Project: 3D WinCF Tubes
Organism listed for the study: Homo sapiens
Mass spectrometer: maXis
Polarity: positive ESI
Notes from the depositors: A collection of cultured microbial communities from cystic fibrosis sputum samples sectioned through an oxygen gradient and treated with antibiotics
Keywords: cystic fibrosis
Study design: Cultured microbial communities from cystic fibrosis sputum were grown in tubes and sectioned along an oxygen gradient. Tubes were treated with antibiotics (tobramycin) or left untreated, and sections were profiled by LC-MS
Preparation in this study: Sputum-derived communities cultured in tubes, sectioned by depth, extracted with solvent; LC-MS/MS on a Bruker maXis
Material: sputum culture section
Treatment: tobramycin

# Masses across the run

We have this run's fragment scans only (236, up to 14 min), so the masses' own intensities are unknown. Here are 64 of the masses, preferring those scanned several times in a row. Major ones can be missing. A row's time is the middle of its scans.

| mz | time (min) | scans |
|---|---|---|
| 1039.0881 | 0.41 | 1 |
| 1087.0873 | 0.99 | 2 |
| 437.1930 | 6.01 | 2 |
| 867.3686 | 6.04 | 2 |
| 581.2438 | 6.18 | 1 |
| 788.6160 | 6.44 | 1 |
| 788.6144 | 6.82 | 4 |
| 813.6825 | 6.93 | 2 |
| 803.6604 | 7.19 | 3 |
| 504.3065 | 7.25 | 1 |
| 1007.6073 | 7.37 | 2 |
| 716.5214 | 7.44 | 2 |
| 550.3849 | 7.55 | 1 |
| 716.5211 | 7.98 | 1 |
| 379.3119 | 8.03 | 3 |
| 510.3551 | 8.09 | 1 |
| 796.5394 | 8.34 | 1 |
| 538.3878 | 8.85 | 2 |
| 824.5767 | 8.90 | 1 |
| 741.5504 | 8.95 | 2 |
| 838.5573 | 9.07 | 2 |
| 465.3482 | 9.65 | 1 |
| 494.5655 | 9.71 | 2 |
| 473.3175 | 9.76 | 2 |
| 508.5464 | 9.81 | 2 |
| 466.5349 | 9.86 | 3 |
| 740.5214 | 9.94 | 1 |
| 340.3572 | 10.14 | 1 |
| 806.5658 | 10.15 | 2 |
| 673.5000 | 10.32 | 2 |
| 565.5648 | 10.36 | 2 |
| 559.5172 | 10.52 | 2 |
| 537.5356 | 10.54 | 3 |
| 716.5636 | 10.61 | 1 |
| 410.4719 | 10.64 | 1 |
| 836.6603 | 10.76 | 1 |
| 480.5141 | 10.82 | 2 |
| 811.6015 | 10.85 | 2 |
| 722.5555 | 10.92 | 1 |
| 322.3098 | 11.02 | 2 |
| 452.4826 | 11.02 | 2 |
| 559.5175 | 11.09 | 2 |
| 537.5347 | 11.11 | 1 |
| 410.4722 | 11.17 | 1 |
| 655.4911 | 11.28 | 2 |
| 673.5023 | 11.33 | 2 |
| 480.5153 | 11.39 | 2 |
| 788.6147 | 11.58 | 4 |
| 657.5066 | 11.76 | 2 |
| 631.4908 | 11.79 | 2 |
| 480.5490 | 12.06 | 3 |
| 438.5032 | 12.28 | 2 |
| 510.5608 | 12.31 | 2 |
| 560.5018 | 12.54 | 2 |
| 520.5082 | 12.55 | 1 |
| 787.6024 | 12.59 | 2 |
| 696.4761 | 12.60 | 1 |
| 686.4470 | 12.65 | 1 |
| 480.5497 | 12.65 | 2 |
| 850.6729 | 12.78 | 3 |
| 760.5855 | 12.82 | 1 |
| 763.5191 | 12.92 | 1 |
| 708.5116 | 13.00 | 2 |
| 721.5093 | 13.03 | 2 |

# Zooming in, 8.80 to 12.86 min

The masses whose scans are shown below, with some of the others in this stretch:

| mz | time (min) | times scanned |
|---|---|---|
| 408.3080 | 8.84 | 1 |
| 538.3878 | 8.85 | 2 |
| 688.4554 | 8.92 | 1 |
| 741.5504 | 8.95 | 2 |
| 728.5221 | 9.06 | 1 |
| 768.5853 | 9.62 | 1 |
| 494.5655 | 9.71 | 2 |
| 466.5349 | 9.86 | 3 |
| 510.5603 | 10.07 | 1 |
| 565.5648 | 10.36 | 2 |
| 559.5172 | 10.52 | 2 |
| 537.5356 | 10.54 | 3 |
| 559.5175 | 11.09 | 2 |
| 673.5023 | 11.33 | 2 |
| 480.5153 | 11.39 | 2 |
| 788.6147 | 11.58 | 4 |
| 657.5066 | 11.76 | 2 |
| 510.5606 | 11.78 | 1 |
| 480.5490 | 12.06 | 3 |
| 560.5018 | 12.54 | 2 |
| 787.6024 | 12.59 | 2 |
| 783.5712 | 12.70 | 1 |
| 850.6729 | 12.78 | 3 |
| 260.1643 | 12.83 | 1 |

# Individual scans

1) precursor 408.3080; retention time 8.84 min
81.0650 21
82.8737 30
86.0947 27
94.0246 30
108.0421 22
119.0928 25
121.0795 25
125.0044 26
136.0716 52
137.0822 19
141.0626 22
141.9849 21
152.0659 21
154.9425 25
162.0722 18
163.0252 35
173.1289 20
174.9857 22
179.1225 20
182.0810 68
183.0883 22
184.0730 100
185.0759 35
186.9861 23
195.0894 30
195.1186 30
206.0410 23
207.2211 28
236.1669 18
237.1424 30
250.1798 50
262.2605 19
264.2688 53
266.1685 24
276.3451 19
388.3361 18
Low-mass fragments fit 86.0947 C5H12N+. Ranked ion formulas (unconfirmed): C24H42NO4+, score 0.15.

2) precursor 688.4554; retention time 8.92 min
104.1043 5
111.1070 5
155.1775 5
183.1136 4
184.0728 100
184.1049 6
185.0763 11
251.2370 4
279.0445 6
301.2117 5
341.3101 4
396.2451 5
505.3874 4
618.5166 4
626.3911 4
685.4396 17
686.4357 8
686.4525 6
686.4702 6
Probably PS 30:1, C36H68NO10P, as [M+H-H2O]+.
Peak assignments: 183.1136 C7H20O3P+; 251.2370 C17H31O+; 505.3874 C31H53O5+

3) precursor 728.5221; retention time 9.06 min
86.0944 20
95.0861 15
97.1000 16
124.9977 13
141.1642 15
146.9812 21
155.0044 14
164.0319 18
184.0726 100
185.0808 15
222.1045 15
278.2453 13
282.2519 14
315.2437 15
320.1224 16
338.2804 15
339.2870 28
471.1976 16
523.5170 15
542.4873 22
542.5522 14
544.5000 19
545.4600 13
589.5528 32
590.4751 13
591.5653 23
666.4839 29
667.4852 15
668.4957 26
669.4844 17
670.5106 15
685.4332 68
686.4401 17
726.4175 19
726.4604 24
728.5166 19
Probably PC 32:3, C40H74NO8P, as [M+H]+.
Peak assignments: 95.0861 C7H11+; 97.1000 C7H13+; 141.1642 C10H21+; 185.0808 C9H13O4+; 278.2453 C18H32NO+; 320.1224 C13H23NO6P+; 339.2870 C21H39O3+; 589.5528 C39H73O3+; 590.4751 C36H64NO5+; 591.5653 C39H75O3+; 666.4839 C38H69NO6P+; 668.4957 C38H71NO6P+; 669.4844 C38H70O7P+; 670.5106 C38H73NO6P+; 728.5166 precursor

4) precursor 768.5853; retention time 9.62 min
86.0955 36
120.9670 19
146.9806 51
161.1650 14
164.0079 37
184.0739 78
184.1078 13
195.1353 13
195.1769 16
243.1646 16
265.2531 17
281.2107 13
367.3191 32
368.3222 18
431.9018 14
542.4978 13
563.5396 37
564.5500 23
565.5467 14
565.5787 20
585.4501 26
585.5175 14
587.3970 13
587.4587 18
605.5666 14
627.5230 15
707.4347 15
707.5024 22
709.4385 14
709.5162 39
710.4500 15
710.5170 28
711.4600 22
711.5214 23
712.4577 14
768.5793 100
Low-mass fragments fit 161.1650 C8H21N2O+, 86.0955 C5H12N+.

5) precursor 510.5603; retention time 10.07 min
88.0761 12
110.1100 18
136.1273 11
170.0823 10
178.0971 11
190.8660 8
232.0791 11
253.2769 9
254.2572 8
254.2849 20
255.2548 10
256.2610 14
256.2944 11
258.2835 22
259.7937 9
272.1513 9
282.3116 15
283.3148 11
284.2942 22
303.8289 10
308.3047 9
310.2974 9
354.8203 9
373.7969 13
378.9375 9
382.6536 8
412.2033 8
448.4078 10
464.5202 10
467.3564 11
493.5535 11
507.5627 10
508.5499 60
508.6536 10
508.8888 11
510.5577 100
Losses from the precursor: C2H6O to 464.5202. Low-mass fragments fit 88.0761 C4H10NO+.

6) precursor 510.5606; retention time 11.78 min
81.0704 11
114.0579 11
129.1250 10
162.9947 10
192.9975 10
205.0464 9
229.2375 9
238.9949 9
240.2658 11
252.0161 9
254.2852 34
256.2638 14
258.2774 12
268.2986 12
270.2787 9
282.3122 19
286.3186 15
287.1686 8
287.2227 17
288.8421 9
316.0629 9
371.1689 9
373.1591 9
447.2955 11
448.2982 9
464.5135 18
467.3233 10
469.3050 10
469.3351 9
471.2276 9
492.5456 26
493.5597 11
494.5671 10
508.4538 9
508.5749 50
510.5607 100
Best ion formula, uncertain: C34H72NO+.

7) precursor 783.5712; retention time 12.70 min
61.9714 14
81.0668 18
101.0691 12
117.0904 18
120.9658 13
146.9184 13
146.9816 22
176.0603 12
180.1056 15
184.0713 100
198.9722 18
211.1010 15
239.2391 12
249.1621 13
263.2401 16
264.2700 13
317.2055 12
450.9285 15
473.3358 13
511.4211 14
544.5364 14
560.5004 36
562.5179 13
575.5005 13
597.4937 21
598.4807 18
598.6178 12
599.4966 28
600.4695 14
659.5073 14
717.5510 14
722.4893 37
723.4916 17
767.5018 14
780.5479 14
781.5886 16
Tentatively the lipid PC 36:4 (C44H80NO8P, [M+H]+). What was isolated is the M+1 isotope of that ion.

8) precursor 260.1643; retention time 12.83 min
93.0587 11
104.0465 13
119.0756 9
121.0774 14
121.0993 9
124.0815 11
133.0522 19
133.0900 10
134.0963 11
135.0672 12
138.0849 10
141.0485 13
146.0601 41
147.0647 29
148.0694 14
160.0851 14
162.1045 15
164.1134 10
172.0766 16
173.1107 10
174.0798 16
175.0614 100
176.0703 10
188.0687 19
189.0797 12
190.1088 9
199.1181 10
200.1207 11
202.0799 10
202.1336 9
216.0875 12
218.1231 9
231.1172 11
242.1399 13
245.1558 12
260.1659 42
[M+H]+ of C16H21NO2; a weak lead is 2-heptyl-3-hydroxy-4(1H)-Quinolone, CCCCCCCc1nc2ccccc2c(O)c1O or something close to it. Likely class: Quinolines and derivatives.
Possible structures for C16H21NO2 [M+H]+ (probability): 2-heptyl-3-hydroxy-4(1H)-Quinolone, CCCCCCCc1nc2ccccc2c(O)c1O 0.43; something else 0.57
Peak assignments: 134.0963 C9H12N+; 146.0601 C9H8NO+; 172.0766 C11H10NO+; 176.0703 C10H10NO2+; 188.0687 C11H10NO2+; 260.1659 precursor

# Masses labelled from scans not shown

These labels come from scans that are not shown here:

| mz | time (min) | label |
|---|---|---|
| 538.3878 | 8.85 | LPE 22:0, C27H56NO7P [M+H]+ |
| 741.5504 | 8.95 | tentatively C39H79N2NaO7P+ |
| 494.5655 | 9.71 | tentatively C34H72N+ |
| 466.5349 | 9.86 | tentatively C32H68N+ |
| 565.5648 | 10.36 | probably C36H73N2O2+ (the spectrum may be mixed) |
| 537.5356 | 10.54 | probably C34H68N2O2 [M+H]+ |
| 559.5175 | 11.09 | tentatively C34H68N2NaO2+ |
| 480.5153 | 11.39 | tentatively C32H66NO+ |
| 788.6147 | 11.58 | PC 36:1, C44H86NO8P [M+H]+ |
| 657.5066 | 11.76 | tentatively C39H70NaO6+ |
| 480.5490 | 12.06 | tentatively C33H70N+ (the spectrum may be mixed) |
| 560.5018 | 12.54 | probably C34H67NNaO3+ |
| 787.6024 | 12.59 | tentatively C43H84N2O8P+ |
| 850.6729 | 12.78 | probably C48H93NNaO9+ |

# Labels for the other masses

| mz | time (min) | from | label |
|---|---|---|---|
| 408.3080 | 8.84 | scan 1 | no label |
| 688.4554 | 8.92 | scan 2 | likely PS 30:1, C36H68NO10P [M+H-H2O]+ |
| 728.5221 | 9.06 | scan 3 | likely PC 32:3, C40H74NO8P [M+H]+ |
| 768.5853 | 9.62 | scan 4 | no label |
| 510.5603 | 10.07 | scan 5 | no label |
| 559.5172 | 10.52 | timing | probably [M+Na]+ of the molecule that gives 537.5356 (C34H68N2O2) |
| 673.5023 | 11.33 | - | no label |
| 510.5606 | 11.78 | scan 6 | tentatively C34H72NO+ |
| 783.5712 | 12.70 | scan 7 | perhaps an isotope peak of C44H81NO8P+ |
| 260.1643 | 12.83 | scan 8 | tentatively 2-heptyl-3-hydroxy-4(1H)-Quinolone or an isomer, C16H21NO2 [M+H]+ |

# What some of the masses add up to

- At 10.54 min, 2 masses probably come from one molecule, C34H68N2O2: 537.5356 [M+H]+ and 559.5172 [M+Na]+.